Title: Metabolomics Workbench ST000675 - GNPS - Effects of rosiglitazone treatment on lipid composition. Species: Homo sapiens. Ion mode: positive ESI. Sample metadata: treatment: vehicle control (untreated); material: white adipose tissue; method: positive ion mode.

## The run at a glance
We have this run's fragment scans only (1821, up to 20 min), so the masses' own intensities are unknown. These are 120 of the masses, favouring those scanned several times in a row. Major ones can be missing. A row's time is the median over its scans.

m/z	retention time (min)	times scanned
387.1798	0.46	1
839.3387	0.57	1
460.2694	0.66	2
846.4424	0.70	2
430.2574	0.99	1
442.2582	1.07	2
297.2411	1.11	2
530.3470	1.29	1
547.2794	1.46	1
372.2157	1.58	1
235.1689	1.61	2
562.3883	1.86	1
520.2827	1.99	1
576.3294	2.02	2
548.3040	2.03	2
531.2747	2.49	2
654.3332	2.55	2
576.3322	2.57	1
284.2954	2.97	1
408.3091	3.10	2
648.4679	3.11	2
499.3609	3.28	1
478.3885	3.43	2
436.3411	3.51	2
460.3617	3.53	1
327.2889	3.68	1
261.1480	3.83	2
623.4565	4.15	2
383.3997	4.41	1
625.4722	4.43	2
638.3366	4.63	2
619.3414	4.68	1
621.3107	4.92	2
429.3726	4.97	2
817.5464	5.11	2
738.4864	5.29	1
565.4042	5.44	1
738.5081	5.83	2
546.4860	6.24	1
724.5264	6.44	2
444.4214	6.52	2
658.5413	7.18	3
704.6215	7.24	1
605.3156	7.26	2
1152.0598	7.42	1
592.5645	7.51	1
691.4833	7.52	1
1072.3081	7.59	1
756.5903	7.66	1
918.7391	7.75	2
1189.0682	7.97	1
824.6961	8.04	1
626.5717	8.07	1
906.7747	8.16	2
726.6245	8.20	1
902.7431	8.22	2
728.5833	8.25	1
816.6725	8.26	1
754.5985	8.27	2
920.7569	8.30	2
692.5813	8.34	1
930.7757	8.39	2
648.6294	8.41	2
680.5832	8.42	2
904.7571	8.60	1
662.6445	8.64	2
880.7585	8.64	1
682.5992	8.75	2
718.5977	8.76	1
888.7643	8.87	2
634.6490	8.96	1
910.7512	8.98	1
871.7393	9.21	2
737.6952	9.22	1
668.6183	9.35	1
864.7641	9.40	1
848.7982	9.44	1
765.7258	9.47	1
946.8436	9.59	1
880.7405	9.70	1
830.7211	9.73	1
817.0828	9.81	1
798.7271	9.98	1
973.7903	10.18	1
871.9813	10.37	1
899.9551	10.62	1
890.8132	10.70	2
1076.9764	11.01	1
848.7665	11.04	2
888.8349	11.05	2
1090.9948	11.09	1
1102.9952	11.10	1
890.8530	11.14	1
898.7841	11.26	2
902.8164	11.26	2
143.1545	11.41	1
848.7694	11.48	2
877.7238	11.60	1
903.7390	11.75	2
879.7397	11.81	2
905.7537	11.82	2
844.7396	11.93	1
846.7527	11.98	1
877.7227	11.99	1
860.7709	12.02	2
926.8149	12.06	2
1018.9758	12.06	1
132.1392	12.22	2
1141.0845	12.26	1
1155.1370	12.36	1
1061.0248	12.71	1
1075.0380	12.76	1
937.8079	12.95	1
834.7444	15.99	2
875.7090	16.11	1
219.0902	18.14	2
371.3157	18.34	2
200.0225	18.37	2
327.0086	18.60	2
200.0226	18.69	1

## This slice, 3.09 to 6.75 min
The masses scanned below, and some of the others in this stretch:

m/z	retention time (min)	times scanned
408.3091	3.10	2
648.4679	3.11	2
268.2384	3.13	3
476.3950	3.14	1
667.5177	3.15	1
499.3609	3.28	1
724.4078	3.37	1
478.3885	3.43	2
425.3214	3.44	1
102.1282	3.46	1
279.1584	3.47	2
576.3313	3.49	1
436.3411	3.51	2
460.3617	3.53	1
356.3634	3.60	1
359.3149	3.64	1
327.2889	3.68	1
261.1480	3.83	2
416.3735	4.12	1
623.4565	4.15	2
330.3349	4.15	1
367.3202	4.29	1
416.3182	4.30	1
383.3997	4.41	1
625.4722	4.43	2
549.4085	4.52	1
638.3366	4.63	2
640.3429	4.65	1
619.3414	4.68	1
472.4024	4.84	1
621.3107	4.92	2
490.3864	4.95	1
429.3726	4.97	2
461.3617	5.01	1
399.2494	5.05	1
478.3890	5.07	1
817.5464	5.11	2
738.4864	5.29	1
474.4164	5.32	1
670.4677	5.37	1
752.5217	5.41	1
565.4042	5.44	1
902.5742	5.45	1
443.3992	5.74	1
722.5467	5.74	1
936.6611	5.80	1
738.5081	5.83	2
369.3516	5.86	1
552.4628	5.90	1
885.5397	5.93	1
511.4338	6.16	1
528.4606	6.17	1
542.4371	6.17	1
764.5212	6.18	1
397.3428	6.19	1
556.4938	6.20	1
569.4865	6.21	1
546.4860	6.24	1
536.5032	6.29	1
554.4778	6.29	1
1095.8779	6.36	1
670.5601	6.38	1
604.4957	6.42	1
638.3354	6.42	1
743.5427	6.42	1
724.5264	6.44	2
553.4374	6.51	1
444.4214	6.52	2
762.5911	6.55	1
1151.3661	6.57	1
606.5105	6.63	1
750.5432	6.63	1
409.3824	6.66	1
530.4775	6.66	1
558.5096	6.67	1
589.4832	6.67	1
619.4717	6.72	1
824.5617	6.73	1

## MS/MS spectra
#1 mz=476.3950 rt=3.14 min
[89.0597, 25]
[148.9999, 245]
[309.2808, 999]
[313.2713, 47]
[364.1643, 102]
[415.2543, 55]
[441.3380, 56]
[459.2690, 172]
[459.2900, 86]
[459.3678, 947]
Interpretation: C26H54NO6+; most likely C26H50O6 as [M+NH4]+. No structure assigned.

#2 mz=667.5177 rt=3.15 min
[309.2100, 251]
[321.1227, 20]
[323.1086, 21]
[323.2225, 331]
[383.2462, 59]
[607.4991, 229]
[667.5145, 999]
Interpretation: Mass differences fit C2H4O2 to 607.4991. Formula candidates: C38H72N2O5P+, score 0.09.

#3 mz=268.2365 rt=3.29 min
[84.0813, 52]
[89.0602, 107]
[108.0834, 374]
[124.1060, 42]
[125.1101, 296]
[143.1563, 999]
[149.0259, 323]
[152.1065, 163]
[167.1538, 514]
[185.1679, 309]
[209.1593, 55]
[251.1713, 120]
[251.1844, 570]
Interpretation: No confident match or formula.

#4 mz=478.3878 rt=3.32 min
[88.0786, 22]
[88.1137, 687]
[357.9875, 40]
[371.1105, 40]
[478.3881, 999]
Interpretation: Best ion formula, uncertain: C29H52NO4+. A better scan would help confirm this.

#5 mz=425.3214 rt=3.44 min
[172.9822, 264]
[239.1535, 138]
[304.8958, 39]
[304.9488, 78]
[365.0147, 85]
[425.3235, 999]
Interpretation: Best ion formula, uncertain: C23H46NaO5+. This ion alone may not settle the call.

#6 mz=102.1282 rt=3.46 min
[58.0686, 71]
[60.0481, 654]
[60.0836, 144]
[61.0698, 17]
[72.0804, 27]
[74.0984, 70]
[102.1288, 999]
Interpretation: Best ion formula, uncertain: C6H16N+.

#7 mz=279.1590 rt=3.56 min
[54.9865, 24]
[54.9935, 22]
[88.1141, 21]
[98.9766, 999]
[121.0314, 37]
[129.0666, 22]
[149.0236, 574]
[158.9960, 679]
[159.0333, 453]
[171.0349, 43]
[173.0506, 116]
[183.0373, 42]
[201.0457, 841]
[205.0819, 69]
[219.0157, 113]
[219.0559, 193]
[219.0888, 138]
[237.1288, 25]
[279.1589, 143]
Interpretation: Likely calcium adduct ion: CaC10H27N2O4+. (p = 0.73)

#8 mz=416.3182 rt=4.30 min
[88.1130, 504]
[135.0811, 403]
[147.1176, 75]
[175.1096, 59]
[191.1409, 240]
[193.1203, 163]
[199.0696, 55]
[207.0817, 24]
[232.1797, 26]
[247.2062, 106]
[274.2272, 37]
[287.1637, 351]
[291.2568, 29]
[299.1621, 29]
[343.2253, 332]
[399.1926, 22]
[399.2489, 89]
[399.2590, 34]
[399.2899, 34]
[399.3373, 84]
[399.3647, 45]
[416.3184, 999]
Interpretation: Fragments with one fitting formula: 147.1176 C11H15+, 135.0811 C9H11O+, 88.1130 C5H14N+. Formula candidates: C26H42NO3+, score 0.21.

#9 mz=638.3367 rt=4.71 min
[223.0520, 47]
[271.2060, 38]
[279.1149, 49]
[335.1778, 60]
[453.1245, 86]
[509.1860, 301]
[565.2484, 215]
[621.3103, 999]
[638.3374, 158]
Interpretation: Best ion formula, uncertain: C33H54NO7P2+. (p = 0.59).
Peak assignments: 223.0520 C11H12O3P+; 279.1149 C15H20O3P+; 453.1245 C21H27O7P2+ (loss of C12H27N); 509.1860 C25H35O7P2+ (loss of C8H19N); 565.2484 C29H43O7P2+ (loss of C4H11N); 621.3103 C33H51O7P2+ (loss of NH3); 638.3374 C33H54NO7P2+ (precursor)
Ranked candidates for C33H50O7P2 [M+NH4]+: CC(C)(C)c1ccc(OP2OCC3(CO2)COP(=O)(Oc2ccc(C(C)(C)C)cc2C(C)(C)C)OC3)c(C(C)(C)C)c1 0.37; not listed 0.63

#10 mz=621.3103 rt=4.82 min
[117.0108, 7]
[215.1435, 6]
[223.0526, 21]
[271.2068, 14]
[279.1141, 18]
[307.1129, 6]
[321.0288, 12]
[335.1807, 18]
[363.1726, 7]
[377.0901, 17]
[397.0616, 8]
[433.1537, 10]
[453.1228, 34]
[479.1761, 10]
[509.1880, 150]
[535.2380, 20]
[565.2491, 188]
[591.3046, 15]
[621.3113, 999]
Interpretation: C33H51O7P2+; most likely C33H50O7P2 as [M+H]+. No structure assigned. (p = 0.88).
Peak assignments: 223.0526 C11H12O3P+; 271.2068 C19H27O+; 321.0288 C11H15O7P2+; 335.1807 C26H23+; 377.0901 C15H23O7P2+; 397.0616 C17H19O7P2+; 433.1537 C19H31O7P2+ (loss of C14H20); 453.1228 C21H27O7P2+ (loss of C12H24); 479.1761 C24H33O6P2+ (loss of C9H18O); 509.1880 C25H35O7P2+ (loss of C8H16); 535.2380 C28H41O6P2+ (loss of C5H10O); 565.2491 C29H43O7P2+ (loss of C4H8); 591.3046 C32H49O6P2+ (loss of CH2O); 621.3113 C33H51O7P2+ (precursor)

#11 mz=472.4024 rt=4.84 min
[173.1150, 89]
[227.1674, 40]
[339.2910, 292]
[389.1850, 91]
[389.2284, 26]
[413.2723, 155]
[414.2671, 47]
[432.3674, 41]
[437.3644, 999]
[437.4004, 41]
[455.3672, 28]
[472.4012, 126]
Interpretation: Formula candidates: C27H54NO5+, score 0.28.

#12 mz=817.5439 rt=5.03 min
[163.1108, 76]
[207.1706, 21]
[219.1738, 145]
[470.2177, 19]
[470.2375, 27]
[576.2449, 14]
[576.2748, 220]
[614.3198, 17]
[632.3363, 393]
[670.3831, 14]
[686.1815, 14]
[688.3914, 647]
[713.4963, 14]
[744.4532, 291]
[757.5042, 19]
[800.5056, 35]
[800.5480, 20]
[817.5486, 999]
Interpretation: Best ion formula, uncertain: C48H73N4O7+. A better scan would help confirm this.

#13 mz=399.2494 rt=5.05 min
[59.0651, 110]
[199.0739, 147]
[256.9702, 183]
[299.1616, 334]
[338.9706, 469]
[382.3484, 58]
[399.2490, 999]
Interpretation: The ion is C18H40O7P+.

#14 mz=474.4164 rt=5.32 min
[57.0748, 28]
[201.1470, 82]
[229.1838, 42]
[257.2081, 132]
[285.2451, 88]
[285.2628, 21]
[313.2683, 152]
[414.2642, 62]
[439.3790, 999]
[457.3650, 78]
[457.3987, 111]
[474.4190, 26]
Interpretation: Mass differences fit H2O + NH3 to 439.3790. Formula candidates: C27H56NO5+, score 0.37.

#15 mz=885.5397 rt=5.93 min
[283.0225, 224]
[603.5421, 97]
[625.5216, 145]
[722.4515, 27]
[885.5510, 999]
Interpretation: Best ion formula, uncertain: C45H83NaO13P+. (p = 0.68).
Peak assignments: 722.4515 C38H68NaO9P+•; 885.5510 C45H83NaO13P+ (precursor)

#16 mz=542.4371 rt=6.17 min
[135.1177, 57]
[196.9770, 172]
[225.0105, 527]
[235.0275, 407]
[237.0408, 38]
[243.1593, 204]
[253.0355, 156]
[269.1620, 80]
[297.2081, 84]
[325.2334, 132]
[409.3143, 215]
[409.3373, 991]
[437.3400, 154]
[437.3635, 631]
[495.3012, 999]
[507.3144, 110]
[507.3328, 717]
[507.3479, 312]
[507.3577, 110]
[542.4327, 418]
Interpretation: Best ion formula, uncertain: C31H60NO6+. A better scan would help confirm this.

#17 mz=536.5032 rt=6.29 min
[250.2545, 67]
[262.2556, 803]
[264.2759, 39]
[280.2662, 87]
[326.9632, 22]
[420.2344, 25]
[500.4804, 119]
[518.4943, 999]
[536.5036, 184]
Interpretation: A weak lead: Cer 34:2;O2, C34H65NO3, [M+H]+. This ion alone may not settle the call. (p = 0.56).
Peak assignments: 250.2545 C17H32N+; 280.2662 C18H34NO+; 518.4943 C34H64NO2+ (loss of H2O); 536.5036 C34H66NO3+ (precursor)

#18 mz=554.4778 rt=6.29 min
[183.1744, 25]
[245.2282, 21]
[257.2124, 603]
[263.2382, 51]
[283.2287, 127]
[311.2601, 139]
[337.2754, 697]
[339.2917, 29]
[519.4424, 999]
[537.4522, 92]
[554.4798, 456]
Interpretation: [M+NH4]+ of DG 12:0_18:2, C33H60O5 (rule-based lipid annotation). Chain lengths come from the fragments; sn-positions and double-bond positions are open.
Peak assignments: 257.2124 C15H29O3+; 263.2382 C18H31O+; 283.2287 C17H31O3+; 311.2601 C19H35O3+; 337.2754 C21H37O3+; 519.4424 C33H59O4+ (loss of H2O + NH3); 537.4522 C33H61O5+ (loss of NH3); 554.4798 C33H64NO5+ (precursor)

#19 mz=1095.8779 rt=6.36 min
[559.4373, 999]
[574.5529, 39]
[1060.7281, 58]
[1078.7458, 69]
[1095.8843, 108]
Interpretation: Elutes with scan 18, and the two masses fit one molecule, C33H60O5, as [M+NH4]+ there and [2M+Na]+ here. That would make the ion C66H120NaO10+.

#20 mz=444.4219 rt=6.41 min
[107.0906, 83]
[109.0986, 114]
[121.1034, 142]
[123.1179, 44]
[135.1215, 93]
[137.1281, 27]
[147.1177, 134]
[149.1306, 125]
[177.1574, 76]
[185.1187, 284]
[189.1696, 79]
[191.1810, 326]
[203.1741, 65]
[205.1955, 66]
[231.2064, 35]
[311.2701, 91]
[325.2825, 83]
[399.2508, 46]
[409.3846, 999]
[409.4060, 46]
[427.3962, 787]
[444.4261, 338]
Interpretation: Best ion formula, uncertain: C30H54NO+. (p = 0.56).
Peak assignments: 123.1179 C9H15+; 147.1177 C11H15+; 191.1810 C14H23+; 205.1955 C15H25+; 409.3846 C30H49+ (loss of H2O + NH3); 427.3962 C30H51O+ (loss of NH3); 444.4261 C30H54NO+ (precursor)

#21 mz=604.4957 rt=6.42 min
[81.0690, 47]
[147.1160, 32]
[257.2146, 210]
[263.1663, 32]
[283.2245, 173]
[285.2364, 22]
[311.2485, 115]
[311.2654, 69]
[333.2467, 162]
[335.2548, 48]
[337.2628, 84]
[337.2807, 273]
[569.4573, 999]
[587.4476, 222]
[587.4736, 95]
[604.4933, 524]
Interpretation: The ion is C37H66NO5+. A better scan would help confirm this. (p = 0.90).
Peak assignments: 257.2146 C18H27N+•; 569.4573 C37H61O4+ (loss of H2O + NH3); 604.4933 C37H66NO5+ (precursor)

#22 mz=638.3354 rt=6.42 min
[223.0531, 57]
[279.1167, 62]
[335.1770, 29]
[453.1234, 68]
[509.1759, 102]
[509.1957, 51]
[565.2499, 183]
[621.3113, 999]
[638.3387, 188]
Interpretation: Best ion formula, uncertain: C33H54NO7P2+. (p = 0.59).
Peak assignments: 223.0531 C11H12O3P+; 453.1234 C21H27O7P2+ (loss of C12H27N); 565.2499 C29H43O7P2+ (loss of C4H11N); 621.3113 C33H51O7P2+ (loss of NH3); 638.3387 C33H54NO7P2+ (precursor)
Ranked candidates for C33H50O7P2 [M+NH4]+: CC(C)(C)c1ccc(OP2OCC3(CO2)COP(=O)(Oc2ccc(C(C)(C)C)cc2C(C)(C)C)OC3)c(C(C)(C)C)c1 0.21; not listed 0.79

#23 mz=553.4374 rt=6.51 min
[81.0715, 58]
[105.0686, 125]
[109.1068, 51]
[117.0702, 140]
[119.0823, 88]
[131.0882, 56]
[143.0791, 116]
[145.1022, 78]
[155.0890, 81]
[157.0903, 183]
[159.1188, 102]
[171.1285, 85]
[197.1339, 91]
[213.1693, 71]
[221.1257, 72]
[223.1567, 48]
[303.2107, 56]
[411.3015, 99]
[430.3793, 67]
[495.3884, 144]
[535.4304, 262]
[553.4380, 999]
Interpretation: Mass differences fit H2O to 535.4304. Fragments with one fitting formula: 145.1022 C11H13+, 117.0702 C9H9+.

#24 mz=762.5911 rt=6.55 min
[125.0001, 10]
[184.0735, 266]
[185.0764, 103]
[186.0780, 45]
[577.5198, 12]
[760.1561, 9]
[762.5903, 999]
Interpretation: A weak lead: PC 34:1, C42H82NO8P, [M+H]+. What was isolated is the M+2 isotope of that ion. (p = 0.51)

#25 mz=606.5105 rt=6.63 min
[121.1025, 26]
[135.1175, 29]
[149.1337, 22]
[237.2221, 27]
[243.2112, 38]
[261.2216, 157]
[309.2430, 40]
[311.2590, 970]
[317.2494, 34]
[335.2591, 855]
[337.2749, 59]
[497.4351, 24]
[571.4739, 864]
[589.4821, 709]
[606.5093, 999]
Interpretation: The fragments point to diacylglycerol: DG 16:1_18:3, C37H64O5, [M+NH4]+. Chain lengths come from the fragments; sn-positions and double-bond positions are open.
Peak assignments: 261.2216 C18H29O+; 309.2430 C19H33O3+; 311.2590 C19H35O3+; 335.2591 C21H35O3+; 337.2749 C21H37O3+; 571.4739 C37H63O4+ (loss of H2O + NH3); 589.4821 C37H65O5+ (loss of NH3); 606.5093 C37H68NO5+ (precursor)

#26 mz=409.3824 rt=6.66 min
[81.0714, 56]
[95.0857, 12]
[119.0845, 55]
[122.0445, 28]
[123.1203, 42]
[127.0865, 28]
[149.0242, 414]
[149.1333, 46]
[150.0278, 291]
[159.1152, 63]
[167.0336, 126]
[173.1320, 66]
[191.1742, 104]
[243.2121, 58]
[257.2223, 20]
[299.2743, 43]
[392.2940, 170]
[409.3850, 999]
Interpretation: Best ion formula, uncertain: C30H49+. The call may need more than this one scan.

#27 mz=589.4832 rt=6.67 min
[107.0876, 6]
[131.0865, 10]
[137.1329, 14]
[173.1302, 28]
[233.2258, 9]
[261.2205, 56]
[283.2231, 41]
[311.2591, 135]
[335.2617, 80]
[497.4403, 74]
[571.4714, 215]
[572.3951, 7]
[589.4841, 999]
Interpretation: Elutes with scan 25, and together they fit one molecule, C37H64O5, as [M+NH4]+ there and [M+H]+ here. The ion is then C37H65O5+.
Peak assignments: 131.0865 C10H11+; 137.1329 C10H17+; 233.2258 C17H29+; 261.2205 C18H29O+; 311.2591 C19H35O3+; 571.4714 C37H63O4+ (loss of H2O); 589.4841 C37H65O5+ (precursor)

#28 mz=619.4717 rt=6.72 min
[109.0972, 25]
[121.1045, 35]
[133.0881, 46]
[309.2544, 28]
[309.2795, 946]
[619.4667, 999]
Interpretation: Formula candidates: C33H67N2O6S+, score 0.09.

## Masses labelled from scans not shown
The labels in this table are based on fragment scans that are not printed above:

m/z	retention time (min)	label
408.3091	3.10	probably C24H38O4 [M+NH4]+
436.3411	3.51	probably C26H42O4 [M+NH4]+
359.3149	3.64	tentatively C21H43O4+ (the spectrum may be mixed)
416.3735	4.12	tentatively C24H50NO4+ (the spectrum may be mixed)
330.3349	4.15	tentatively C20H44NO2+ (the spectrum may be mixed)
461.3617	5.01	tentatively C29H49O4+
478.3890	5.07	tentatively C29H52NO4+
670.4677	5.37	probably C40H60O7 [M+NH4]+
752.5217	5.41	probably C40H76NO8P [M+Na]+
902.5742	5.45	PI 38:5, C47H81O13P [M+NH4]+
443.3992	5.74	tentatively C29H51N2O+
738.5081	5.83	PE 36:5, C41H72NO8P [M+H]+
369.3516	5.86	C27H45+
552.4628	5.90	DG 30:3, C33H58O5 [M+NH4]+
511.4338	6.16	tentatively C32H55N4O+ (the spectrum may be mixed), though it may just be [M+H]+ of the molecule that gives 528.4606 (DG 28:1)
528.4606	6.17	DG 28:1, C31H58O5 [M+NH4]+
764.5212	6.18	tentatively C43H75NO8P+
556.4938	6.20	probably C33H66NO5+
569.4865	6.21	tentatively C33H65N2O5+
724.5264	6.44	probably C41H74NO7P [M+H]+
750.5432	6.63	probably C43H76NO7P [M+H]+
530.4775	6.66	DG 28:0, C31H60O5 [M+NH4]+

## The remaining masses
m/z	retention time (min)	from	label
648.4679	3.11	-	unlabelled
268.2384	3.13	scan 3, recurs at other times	unlabelled (perhaps background, or a peak's tail)
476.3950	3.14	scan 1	probably C26H50O6 [M+NH4]+
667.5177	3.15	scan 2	unlabelled
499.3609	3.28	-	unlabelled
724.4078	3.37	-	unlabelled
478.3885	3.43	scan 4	tentatively C29H52NO4+
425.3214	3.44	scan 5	tentatively C23H46NaO5+
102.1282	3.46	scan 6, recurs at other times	tentatively C6H16N+ (perhaps background, or a peak's tail)
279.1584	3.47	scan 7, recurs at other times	probably a calcium adduct ion (perhaps background, or a peak's tail)
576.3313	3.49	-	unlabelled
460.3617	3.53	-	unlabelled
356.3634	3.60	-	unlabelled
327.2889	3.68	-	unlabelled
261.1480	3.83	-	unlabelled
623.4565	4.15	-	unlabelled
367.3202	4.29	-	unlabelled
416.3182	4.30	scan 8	unlabelled
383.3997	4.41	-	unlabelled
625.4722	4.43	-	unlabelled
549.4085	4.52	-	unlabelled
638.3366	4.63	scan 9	tentatively C33H54NO7P2+
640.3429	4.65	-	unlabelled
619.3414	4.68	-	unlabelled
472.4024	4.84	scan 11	unlabelled
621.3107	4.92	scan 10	probably C33H50O7P2 [M+H]+
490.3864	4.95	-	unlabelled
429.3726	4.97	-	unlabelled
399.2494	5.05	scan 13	probably C18H40O7P+
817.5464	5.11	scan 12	tentatively C48H73N4O7+
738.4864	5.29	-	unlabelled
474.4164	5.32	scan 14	unlabelled
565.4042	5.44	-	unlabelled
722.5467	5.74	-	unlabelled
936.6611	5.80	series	probably an ethoxylated polymer, in a series with steps of C2H4O
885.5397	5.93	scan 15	tentatively C45H83NaO13P+
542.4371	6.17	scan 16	tentatively C31H60NO6+
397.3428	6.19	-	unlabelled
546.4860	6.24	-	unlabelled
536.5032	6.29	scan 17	tentatively Cer 34:2;O2, C34H65NO3 [M+H]+
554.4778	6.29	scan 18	DG 12:0_18:2, C33H60O5 [M+NH4]+
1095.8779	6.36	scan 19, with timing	probably [2M+Na]+ of the molecule that gives 554.4778 (DG 12:0_18:2)
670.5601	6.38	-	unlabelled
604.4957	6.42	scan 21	probably C37H66NO5+
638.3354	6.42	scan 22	tentatively C33H54NO7P2+
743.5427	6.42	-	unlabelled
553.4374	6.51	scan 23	unlabelled
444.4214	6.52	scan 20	tentatively C30H54NO+
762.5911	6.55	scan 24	perhaps an isotope peak of C42H83NO8P+
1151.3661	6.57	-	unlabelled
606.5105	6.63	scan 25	DG 16:1_18:3, C37H64O5 [M+NH4]+
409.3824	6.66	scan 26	tentatively C30H49+
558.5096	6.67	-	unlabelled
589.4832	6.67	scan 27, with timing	probably [M+H]+ of the molecule that gives 606.5105 (DG 16:1_18:3)
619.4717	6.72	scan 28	unlabelled
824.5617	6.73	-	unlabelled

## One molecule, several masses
- At 6.29 min, 2 masses probably come from one molecule, DG 12:0_18:2 (C33H60O5): 554.4778 [M+NH4]+ and 1095.8779 [2M+Na]+.
- At 6.63 min, 2 masses probably come from one molecule, DG 16:1_18:3 (C37H64O5): 606.5105 [M+NH4]+ and 589.4832 [M+H]+.